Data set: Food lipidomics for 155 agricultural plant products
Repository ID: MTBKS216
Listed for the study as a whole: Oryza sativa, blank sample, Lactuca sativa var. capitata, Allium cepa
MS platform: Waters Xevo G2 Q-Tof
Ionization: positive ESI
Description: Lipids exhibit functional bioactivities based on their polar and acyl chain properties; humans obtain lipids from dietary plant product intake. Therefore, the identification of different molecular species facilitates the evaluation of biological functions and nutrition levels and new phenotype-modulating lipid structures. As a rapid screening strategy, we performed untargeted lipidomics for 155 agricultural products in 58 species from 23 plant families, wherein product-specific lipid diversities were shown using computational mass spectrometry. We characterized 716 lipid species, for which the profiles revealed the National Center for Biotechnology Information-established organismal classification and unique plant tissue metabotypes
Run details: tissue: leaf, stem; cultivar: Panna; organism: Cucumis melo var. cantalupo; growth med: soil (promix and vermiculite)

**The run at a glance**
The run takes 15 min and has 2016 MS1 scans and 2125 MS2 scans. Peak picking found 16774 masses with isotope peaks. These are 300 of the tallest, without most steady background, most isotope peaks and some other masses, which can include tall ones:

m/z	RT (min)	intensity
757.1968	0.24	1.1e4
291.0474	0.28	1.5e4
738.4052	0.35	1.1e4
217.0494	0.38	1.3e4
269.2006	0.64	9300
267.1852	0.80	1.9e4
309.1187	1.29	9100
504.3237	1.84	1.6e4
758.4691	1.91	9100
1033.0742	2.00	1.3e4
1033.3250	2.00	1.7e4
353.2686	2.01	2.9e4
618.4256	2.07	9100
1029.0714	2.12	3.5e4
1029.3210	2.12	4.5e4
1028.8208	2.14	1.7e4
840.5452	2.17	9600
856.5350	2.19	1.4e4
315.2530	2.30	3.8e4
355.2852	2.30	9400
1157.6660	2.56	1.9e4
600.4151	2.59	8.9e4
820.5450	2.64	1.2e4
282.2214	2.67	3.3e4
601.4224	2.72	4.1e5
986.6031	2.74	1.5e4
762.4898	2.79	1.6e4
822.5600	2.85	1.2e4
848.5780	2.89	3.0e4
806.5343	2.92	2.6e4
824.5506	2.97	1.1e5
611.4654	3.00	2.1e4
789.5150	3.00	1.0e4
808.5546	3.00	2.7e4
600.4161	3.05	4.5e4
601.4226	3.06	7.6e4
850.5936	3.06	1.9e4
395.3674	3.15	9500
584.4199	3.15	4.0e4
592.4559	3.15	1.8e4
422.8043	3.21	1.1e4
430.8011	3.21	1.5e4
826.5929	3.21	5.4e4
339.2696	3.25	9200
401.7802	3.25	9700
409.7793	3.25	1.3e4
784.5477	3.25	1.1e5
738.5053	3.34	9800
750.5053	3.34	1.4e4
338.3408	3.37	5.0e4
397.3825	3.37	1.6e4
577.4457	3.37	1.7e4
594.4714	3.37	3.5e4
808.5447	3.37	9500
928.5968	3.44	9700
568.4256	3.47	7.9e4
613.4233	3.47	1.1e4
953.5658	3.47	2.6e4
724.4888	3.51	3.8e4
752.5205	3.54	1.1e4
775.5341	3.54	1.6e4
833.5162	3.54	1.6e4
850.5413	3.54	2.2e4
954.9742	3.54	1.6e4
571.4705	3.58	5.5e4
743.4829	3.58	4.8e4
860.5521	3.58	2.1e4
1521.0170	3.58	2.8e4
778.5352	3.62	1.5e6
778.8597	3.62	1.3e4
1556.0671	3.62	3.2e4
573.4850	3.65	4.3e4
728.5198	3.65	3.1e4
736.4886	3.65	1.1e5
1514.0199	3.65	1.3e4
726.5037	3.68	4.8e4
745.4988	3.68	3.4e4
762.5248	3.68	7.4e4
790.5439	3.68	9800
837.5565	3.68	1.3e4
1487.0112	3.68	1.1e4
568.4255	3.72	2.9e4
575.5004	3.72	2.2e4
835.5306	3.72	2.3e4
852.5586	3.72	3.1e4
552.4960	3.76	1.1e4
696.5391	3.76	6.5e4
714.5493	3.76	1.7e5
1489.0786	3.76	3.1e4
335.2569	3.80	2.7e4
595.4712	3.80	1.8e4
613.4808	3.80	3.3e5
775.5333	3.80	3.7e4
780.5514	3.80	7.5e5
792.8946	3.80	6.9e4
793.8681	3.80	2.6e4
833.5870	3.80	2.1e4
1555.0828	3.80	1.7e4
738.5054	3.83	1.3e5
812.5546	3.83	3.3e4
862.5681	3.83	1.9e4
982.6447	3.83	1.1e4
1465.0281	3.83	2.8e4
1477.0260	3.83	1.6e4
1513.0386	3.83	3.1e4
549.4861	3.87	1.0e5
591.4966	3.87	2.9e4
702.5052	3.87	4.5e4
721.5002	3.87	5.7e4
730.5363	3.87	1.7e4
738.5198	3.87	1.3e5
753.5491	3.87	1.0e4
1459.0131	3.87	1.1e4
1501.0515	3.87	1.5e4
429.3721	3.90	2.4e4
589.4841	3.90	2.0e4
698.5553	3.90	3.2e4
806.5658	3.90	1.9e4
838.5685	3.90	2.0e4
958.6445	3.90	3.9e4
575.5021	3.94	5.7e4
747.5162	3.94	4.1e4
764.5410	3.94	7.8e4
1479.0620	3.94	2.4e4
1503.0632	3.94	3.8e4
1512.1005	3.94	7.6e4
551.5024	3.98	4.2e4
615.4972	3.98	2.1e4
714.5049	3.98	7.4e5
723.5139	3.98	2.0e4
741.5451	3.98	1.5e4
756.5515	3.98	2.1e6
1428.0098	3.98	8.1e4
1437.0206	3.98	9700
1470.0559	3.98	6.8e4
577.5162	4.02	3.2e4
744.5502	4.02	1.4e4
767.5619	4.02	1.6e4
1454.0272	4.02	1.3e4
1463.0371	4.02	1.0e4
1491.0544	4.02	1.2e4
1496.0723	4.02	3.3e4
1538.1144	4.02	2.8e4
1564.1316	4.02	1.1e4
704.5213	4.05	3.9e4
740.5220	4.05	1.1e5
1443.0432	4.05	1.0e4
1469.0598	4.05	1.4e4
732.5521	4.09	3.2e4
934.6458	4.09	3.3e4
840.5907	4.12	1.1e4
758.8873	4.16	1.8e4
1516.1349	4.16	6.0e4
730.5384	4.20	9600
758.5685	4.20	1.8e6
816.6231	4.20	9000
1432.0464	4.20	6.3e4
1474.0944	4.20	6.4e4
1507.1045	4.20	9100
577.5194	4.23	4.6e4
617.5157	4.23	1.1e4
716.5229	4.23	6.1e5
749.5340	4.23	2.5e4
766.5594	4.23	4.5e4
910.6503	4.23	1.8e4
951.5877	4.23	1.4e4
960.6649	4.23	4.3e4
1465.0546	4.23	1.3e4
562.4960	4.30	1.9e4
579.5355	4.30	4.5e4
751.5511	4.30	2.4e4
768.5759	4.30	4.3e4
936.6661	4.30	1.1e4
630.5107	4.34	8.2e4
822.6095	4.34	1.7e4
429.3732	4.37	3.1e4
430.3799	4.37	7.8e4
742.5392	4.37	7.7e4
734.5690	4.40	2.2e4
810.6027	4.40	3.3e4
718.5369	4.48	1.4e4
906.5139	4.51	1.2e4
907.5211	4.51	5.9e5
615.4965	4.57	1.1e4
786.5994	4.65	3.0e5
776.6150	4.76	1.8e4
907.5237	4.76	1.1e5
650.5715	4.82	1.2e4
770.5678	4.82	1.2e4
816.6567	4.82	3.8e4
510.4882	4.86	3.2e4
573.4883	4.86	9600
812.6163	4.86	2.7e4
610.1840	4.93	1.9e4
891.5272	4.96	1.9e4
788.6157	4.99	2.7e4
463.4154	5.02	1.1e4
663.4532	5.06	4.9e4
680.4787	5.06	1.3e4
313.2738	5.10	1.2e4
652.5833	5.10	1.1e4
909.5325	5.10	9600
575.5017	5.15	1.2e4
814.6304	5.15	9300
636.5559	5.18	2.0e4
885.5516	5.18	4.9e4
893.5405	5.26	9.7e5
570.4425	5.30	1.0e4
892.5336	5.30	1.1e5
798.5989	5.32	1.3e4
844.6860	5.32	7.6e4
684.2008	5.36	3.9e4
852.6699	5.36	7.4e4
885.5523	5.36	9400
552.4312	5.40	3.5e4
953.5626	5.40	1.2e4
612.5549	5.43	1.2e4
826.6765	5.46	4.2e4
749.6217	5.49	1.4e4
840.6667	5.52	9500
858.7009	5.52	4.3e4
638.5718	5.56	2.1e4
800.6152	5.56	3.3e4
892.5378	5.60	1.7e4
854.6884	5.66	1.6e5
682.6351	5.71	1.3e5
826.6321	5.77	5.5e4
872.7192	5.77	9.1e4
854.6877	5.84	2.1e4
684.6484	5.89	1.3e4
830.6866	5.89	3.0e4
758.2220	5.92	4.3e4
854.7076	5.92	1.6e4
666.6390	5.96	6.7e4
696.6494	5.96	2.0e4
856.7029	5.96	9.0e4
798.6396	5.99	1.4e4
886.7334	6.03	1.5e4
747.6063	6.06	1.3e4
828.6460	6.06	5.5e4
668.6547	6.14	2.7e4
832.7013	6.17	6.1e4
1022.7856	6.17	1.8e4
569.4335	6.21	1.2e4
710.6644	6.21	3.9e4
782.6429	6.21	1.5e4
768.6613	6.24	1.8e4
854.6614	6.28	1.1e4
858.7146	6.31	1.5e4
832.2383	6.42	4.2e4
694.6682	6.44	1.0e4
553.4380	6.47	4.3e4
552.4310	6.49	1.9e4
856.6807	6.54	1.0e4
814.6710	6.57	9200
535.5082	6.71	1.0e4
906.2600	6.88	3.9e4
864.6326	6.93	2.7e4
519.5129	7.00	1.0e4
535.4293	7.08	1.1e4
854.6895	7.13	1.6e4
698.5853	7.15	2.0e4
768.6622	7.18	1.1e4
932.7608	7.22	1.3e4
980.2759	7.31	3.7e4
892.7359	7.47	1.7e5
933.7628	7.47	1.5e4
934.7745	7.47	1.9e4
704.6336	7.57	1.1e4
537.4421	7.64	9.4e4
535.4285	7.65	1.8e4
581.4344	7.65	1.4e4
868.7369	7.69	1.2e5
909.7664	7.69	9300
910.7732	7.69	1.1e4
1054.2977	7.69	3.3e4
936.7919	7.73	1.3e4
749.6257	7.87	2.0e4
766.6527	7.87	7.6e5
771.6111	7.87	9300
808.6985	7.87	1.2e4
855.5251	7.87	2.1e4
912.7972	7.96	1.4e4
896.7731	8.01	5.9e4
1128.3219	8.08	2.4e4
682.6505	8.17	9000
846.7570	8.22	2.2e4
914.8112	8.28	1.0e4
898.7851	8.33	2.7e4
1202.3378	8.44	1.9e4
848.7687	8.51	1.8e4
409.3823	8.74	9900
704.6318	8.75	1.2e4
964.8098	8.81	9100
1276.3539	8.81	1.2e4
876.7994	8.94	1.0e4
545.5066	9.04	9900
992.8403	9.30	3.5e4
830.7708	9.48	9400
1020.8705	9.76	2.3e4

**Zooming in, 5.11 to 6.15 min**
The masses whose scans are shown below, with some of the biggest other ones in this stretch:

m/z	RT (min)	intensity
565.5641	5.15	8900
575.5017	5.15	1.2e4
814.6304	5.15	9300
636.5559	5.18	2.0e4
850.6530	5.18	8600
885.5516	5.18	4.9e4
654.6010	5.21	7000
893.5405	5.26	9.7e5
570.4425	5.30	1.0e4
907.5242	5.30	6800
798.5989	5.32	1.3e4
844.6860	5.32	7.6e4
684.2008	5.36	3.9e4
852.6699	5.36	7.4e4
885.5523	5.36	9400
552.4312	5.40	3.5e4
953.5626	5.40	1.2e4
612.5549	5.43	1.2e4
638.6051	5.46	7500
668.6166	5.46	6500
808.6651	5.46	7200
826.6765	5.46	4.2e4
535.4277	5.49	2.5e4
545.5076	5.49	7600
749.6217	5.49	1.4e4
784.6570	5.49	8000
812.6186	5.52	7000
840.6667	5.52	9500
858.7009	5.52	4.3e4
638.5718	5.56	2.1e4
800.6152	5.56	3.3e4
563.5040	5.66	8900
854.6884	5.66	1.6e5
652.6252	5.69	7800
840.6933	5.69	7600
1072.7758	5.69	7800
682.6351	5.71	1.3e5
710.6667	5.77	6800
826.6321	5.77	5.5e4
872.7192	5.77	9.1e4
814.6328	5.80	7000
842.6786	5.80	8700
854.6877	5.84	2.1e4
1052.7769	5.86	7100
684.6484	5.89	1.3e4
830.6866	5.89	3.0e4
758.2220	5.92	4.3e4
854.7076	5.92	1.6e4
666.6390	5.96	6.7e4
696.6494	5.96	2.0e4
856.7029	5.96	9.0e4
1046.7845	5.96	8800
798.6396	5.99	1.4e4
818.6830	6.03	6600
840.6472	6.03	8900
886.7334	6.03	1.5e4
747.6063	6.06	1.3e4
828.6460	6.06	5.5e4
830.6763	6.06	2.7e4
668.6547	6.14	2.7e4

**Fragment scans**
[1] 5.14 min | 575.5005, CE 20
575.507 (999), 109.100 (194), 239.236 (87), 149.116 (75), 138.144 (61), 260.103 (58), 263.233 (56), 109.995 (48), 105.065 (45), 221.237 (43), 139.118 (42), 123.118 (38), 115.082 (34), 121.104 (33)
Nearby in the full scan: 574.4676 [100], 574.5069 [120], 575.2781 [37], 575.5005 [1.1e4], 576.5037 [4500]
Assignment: Best ion formula, uncertain: C37H67O4+. This scan alone may not settle the call.

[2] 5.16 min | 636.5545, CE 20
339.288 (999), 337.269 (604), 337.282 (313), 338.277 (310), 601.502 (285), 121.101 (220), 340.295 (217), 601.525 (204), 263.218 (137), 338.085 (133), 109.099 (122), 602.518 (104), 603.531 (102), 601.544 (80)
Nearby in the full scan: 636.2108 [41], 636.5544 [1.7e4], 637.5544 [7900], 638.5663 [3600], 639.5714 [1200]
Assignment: C39H74NO5+; most likely C39H70O5 as [M+NH4]+. No structure assigned.

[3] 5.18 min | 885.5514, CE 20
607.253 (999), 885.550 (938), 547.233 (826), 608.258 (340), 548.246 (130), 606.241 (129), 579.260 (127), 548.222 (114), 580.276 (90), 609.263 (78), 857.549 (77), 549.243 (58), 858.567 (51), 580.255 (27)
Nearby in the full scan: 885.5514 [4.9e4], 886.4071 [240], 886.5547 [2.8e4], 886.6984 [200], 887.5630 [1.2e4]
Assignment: C55H73N4O6+; most likely C55H72N4O6 as [M+H]+. No structure assigned. (p = 0.89). Likely class: Tetrapyrroles and derivatives.
Fragment ions:
  885.550 C55H73N4O6+ (precursor)
  607.253 C35H35N4O6+
  580.276 C35H38N3O5+
  579.260 C34H35N4O5+
  549.243 C34H33N2O5+
  548.246 C35H34NO5+
  548.222 C33H30N3O5+
  547.233 C33H31N4O4+

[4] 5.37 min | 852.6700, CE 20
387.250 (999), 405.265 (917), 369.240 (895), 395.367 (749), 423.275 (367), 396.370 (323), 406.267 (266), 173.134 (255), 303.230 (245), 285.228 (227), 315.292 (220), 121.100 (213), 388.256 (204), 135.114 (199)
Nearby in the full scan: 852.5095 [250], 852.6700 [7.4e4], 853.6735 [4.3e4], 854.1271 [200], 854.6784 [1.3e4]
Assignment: Best ion formula, uncertain: C53H90NO7+. (p = 0.58).
Fragment ions:
  423.275 C24H39O6+
  405.265 C24H37O5+
  395.367 C29H47+
  387.250 C24H35O4+
  369.240 C24H33O3+
  303.230 C20H31O2+
  173.134 C13H17+
  121.100 C9H13+

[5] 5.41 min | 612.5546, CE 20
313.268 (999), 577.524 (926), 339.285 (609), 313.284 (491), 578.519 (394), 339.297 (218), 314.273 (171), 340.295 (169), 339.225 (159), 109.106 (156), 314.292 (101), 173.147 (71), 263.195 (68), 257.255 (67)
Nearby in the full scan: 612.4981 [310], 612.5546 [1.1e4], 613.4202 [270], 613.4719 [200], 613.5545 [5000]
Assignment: Ion formula C37H74NO5+; adduct and structure open. This scan alone may not settle the call. Some main peaks are unassigned, so the spectrum may be mixed.

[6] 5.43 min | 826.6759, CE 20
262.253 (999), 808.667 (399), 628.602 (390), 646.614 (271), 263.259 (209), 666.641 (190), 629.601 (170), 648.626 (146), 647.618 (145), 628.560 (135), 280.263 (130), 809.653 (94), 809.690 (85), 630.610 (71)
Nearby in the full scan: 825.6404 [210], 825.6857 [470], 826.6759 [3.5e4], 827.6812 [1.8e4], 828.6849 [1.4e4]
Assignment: A weak lead: HexCer 42:2;O3, C48H91NO9, [M+H]+. (p = 0.64).
Fragment ions:
  809.653 C48H89O9+ loss of NH3
  808.667 C48H90NO8+ loss of H2O
  666.641 C42H84NO4+ loss of C6H8O5
  648.626 C42H82NO3+ loss of C6H10O6
  647.618 C46H79O+
  646.614 C42H80NO3+ loss of C6H12O6
  628.602 C42H78NO2+ loss of C6H14O7
  280.263 C18H34NO+
  262.253 C18H32N+

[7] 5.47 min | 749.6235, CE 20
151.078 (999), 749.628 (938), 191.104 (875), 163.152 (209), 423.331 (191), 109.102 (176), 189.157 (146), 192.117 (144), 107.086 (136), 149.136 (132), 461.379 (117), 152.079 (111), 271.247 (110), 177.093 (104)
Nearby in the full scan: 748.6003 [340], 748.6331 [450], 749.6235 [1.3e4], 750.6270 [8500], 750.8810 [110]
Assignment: Best ion formula, uncertain: C53H81O2+. This scan alone may not settle the call. Some main peaks are unassigned, so the spectrum may be mixed.

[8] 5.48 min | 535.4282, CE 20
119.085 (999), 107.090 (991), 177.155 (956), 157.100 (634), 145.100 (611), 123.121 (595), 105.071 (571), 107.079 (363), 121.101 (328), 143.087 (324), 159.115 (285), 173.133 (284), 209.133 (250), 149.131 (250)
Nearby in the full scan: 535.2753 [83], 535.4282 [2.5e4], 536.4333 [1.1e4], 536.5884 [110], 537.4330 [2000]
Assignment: Best ion formula, uncertain: C40H55+. This scan alone may not settle the call. (p = 0.86).
Fragment ions:
  209.133 C16H17+
  173.133 C13H17+
  159.115 C12H15+
  157.100 C12H13+
  149.131 C11H17+
  145.100 C11H13+
  143.087 C11H11+
  121.101 C9H13+
  119.085 C9H11+
  105.071 C8H9+

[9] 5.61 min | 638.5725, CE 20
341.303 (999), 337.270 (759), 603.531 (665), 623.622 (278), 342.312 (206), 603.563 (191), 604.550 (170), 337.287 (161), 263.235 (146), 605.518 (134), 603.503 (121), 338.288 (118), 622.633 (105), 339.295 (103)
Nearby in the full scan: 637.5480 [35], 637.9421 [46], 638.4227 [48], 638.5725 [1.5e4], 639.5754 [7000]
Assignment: The fragments point to diacylglycerol: DG 18:0_18:2, C39H72O5, [M+NH4]+. Chain lengths come from the fragments; sn-positions and double-bond positions are open.
Fragment ions:
  603.531 C39H71O4+ loss of H2O + NH3
  341.303 C21H41O3+
  338.288 C24H36N+
  337.287 C25H37+
  263.235 C18H31O+

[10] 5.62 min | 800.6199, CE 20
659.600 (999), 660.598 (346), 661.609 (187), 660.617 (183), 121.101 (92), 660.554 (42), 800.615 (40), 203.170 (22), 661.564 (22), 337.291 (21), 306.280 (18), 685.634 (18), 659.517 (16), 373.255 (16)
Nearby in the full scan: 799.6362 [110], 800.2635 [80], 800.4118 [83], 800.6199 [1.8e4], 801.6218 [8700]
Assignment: Lipid: PE 40:2 (C45H86NO8P, [M+H]+).
Fragment ions:
  800.615 C45H87NO8P+ (precursor)
  660.554 C41H74NO5+
  659.600 C43H79O4+ loss of C2H8NO4P
  121.101 C9H13+

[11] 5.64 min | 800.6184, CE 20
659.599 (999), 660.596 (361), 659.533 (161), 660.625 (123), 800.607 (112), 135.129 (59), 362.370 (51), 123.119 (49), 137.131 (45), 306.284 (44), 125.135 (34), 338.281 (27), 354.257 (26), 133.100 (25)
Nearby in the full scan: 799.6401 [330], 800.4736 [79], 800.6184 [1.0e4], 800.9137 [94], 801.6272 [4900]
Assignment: PE 40:2, C45H86NO8P, [M+H]+; phosphatidylethanolamine by its class-specific fragments.
Fragment ions:
  660.596 C42H78NO4+ loss of C3H9O4P
  659.599 C43H79O4+ loss of C2H8NO4P
  137.131 C10H17+

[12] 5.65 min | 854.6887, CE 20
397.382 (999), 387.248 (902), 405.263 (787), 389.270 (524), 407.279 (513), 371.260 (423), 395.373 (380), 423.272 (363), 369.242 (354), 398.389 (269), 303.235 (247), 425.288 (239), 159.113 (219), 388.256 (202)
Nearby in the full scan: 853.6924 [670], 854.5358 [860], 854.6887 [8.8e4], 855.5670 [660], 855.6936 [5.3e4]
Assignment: Ion formula C53H92NO7+; adduct and structure open. (p = 0.90). Likely class: Steroids and steroid derivatives.
Fragment ions:
  407.279 C24H39O5+
  405.263 C24H37O5+
  397.382 C29H49+
  389.270 C24H37O4+
  371.260 C24H35O3+
  369.242 C24H33O3+
  303.235 C20H31O2+

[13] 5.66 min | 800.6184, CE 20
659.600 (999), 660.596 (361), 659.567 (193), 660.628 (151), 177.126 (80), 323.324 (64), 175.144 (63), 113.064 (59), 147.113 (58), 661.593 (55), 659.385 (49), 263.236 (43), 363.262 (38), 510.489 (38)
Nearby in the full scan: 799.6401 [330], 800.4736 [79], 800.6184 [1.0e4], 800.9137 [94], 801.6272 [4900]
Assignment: phosphatidylethanolamine; PE 40:2; C45H86NO8P; [M+H]+. Only the total of carbons and double bonds is known.
Fragment ions:
  660.628 C43H82NO3+ loss of C2H5O5P
  660.596 C42H78NO4+ loss of C3H9O4P
  659.600 C43H79O4+ loss of C2H8NO4P
  263.236 C18H31O+
  177.126 C12H17O+

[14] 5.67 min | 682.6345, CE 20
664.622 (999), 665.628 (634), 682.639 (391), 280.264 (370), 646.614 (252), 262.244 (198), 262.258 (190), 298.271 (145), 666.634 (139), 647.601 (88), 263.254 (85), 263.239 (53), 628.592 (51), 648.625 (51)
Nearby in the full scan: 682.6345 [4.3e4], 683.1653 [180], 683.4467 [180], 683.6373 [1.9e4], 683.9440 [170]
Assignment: C42H84NO5+; most likely C42H83NO5 as [M+H]+. No structure assigned. (p = 0.95). Likely class: Sphingolipids.
Fragment ions:
  682.639 C42H84NO5+ (precursor)
  664.622 C42H82NO4+ loss of H2O
  647.601 C42H79O4+ loss of H2O + NH3
  646.614 C42H80NO3+ loss of 2 H2O
  628.592 C38H78NO5+ loss of C4H6
  298.271 C18H36NO2+
  280.264 C18H34NO+
  263.239 C18H31O+

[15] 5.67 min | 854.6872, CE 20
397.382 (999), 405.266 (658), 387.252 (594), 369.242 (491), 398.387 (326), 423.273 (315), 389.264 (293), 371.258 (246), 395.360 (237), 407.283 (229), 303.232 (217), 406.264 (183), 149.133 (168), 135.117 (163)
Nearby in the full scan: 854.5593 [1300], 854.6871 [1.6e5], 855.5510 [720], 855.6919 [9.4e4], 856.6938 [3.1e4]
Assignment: Ion formula C53H92NO7+; adduct and structure open. (p = 0.92). Likely class: Steroids and steroid derivatives.
Fragment ions:
  405.266 C24H37O5+
  397.382 C29H49+
  389.264 C24H37O4+
  387.252 C24H35O4+
  371.258 C24H35O3+
  369.242 C24H33O3+
  303.232 C20H31O2+
  149.133 C11H17+
  135.117 C10H15+

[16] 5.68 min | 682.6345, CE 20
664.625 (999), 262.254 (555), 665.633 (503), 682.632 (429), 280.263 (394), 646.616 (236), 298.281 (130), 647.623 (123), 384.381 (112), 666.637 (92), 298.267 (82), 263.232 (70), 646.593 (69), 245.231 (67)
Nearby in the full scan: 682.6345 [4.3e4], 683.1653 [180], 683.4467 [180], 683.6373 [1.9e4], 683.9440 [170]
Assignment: C42H84NO5+; most likely C42H83NO5 as [M+H]+. No structure assigned. (p = 0.97). Likely class: Sphingolipids.
Fragment ions:
  682.632 C42H84NO5+ (precursor)
  664.625 C42H82NO4+ loss of H2O
  646.616 C42H80NO3+ loss of 2 H2O
  384.381 C24H50NO2+
  280.263 C18H34NO+
  262.254 C18H32N+

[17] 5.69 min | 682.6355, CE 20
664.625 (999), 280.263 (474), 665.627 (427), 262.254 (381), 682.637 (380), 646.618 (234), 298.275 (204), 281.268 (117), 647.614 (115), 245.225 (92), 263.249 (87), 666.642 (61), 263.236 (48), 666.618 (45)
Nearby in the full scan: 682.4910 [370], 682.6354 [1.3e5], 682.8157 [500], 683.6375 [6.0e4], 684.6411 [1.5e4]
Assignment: C42H84NO5+; most likely C42H83NO5 as [M+H]+. No structure assigned. (p = 0.97). Likely class: Sphingolipids.
Fragment ions:
  682.637 C42H84NO5+ (precursor)
  664.625 C42H82NO4+ loss of H2O
  646.618 C42H80NO3+ loss of 2 H2O
  298.275 C18H36NO2+
  280.263 C18H34NO+
  263.236 C18H31O+
  262.254 C18H32N+
  245.225 C18H29+

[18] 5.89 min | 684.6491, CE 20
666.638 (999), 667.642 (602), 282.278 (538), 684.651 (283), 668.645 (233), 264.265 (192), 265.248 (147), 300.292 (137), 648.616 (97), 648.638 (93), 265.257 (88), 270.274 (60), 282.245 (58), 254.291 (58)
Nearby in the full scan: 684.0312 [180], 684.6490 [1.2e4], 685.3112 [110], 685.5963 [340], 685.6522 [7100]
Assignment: C42H86NO5+; most likely C42H85NO5 as [M+H]+. No structure assigned. (p = 0.96).
Fragment ions:
  684.651 C42H86NO5+ (precursor)
  666.638 C42H84NO4+ loss of H2O
  300.292 C18H38NO2+
  282.278 C18H36NO+
  282.245 C17H32NO2+

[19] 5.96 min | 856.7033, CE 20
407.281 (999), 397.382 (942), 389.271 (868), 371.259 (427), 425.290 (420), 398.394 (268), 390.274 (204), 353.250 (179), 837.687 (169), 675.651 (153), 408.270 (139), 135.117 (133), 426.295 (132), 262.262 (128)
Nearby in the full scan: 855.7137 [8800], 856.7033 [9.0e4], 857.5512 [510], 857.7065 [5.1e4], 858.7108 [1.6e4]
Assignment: C53H94NO7+; most likely C53H90O7 as [M+NH4]+. No structure assigned. (p = 0.92). Likely class: Steroids and steroid derivatives.
Fragment ions:
  425.290 C24H41O6+
  407.281 C24H39O5+
  397.382 C29H49+
  389.271 C24H37O4+
  371.259 C24H35O3+
  135.117 C10H15+

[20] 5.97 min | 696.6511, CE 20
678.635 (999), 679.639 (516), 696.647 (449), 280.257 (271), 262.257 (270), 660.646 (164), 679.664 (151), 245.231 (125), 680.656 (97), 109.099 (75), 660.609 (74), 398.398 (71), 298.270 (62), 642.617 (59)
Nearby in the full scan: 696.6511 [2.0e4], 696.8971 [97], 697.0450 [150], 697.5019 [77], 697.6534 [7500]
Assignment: Best ion formula, uncertain: C43H86NO5+.

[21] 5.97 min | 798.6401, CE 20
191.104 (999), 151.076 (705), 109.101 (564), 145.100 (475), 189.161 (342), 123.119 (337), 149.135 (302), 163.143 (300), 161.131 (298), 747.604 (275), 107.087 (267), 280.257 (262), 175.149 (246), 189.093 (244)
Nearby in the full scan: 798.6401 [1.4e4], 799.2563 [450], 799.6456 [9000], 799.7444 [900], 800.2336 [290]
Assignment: Ion formula C46H88NO9+; adduct and structure open. This scan alone may not settle the call. (p = 0.96).
Fragment ions:
  189.093 C12H13O2+
  175.149 C13H19+
  161.131 C12H17+
  151.076 C9H11O2+
  145.100 C11H13+
  109.101 C8H13+
  107.087 C8H11+

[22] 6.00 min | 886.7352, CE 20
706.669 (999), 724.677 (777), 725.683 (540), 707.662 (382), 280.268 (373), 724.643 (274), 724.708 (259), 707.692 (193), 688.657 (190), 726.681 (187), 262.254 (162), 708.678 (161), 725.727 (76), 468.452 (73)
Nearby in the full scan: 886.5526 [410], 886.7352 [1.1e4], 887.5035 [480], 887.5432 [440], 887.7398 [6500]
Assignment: Likely the lipid HexCer 45:1;O4 (C51H99NO10, [M+H]+). (p = 0.84).
Fragment ions:
  726.681 C48H88NO3+
  725.683 C49H89O3+
  724.677 C45H90NO5+ loss of C6H10O5
  724.643 C44H86NO6+ loss of C7H14O4
  707.692 C46H91O4+ loss of C5H9NO6
  706.669 C45H88NO4+ loss of C6H12O6
  688.657 C45H86NO3+ loss of C6H14O7
  262.254 C18H32N+

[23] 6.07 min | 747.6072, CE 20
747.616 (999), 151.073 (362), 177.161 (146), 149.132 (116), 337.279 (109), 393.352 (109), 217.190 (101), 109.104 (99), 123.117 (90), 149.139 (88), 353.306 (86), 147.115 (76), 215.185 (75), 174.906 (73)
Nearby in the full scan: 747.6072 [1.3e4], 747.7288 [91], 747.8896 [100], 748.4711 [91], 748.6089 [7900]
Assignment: Low-mass fragments fit 149.139 C5H17N4O+, 123.117 C9H15+.

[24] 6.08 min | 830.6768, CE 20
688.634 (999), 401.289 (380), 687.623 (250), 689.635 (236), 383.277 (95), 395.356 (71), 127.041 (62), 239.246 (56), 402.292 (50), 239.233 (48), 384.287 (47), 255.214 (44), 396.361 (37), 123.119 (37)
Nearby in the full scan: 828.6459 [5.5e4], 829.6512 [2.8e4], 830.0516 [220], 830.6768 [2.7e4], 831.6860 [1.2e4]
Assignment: Ion formula C51H92NO7+; adduct and structure open. (p = 0.95). Likely class: Steroids and steroid derivatives. This scan alone may not settle the call.
Fragment ions:
  688.634 C48H82NO+
  687.623 C45H83O4+ loss of C6H9NO3
  401.289 C22H41O6+
  384.287 C25H38NO2+
  127.041 C6H7O3+

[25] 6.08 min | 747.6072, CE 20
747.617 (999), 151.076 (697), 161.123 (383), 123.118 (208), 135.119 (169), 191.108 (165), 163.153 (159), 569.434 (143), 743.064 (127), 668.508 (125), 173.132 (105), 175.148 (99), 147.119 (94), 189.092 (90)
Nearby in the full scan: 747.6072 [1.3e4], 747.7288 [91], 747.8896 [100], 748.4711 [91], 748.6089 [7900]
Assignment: Low-mass fragments fit 123.118 C9H15+.

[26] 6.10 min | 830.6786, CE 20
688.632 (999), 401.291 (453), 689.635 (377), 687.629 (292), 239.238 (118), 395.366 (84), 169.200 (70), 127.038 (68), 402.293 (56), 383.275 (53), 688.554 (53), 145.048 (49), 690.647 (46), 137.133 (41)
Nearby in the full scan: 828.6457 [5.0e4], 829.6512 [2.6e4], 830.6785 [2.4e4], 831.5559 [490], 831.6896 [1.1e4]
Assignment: Ion formula C51H92NO7+; adduct and structure open. (p = 0.97). Likely class: Steroids and steroid derivatives. This scan alone may not settle the call.
Fragment ions:
  688.632 C48H82NO+
  688.554 C42H74NO6+ loss of C9H18O
  687.629 C45H83O4+ loss of C6H9NO3
  401.291 C22H41O6+
  395.366 C29H47+
  239.238 C16H31O+
  145.048 C6H9O4+
  137.133 C10H17+
  127.038 C6H7O3+

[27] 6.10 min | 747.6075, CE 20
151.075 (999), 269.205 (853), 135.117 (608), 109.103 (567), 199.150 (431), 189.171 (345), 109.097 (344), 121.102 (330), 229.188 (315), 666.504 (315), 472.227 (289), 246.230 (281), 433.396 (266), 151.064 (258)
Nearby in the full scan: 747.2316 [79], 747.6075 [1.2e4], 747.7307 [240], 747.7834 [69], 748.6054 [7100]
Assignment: Low-mass fragments fit 121.102 C9H13+.

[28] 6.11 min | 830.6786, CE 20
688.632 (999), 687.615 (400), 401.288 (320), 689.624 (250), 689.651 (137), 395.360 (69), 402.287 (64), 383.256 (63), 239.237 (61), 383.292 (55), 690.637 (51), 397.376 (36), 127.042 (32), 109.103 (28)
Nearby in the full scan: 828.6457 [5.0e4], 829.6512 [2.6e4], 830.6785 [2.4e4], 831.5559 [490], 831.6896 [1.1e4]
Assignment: Ion formula C51H92NO7+; adduct and structure open. (p = 0.97). Likely class: Steroids and steroid derivatives. This scan alone may not settle the call.
Fragment ions:
  689.651 C45H85O4+ loss of C6H7NO3
  688.632 C48H82NO+
  402.287 C21H40NO6+
  383.292 C26H39O2+
  383.256 C25H35O3+
  239.237 C16H31O+

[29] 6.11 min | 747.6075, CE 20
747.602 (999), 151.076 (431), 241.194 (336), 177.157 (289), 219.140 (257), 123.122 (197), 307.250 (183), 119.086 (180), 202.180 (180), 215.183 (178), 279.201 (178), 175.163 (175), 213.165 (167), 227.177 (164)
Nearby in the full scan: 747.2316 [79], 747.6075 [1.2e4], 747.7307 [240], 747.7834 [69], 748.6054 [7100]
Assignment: Unassigned.

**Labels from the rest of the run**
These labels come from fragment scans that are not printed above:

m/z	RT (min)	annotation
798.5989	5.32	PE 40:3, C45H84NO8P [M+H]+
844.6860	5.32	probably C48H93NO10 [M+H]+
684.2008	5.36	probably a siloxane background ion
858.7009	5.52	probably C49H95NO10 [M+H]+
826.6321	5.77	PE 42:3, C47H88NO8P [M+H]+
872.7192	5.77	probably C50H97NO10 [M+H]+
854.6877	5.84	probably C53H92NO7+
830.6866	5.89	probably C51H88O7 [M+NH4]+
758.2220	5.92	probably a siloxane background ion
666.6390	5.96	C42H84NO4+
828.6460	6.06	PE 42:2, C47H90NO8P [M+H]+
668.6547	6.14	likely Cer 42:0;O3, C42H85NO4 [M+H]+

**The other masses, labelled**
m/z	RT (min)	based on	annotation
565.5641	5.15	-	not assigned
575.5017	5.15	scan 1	tentatively C37H67O4+
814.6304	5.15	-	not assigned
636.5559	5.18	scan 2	probably C39H70O5 [M+NH4]+
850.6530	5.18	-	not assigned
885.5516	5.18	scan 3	probably C55H72N4O6 [M+H]+
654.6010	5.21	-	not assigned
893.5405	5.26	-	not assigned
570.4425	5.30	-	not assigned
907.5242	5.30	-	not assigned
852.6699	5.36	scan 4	tentatively C53H90NO7+
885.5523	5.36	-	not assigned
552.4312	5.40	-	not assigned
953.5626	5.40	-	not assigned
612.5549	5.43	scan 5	probably C37H74NO5+ (the spectrum may be mixed)
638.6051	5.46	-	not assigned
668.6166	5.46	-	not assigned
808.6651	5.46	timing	probably [M+H-H2O]+ of the molecule that gives 826.6765 (tentatively HexCer 42:2;O3)
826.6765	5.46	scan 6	tentatively HexCer 42:2;O3, C48H91NO9 [M+H]+
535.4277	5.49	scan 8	tentatively C40H55+
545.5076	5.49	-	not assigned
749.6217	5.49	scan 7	tentatively C53H81O2+ (the spectrum may be mixed)
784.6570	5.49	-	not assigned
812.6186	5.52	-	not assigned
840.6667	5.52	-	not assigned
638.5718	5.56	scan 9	DG 18:0_18:2, C39H72O5 [M+NH4]+
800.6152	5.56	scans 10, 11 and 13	PE 40:2, C45H86NO8P [M+H]+
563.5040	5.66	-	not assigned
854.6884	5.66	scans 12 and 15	C53H92NO7+
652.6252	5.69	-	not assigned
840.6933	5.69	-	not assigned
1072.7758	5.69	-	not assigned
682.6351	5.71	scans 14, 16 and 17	probably C42H83NO5 [M+H]+
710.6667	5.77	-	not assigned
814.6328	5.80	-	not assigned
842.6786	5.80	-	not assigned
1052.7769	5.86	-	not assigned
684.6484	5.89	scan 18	probably C42H85NO5 [M+H]+
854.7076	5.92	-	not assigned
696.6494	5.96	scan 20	tentatively C43H86NO5+
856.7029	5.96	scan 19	probably C53H90O7 [M+NH4]+
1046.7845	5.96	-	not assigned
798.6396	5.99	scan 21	probably C46H88NO9+
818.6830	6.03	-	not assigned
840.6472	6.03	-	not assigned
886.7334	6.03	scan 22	likely HexCer 45:1;O4, C51H99NO10 [M+H]+
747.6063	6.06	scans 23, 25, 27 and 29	not assigned
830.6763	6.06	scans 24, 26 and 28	probably C51H92NO7+

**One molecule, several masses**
- At 5.46 min, 2 masses probably come from one molecule, tentatively HexCer 42:2;O3 (C48H91NO9): 826.6765 [M+H]+ and 808.6651 [M+H-H2O]+.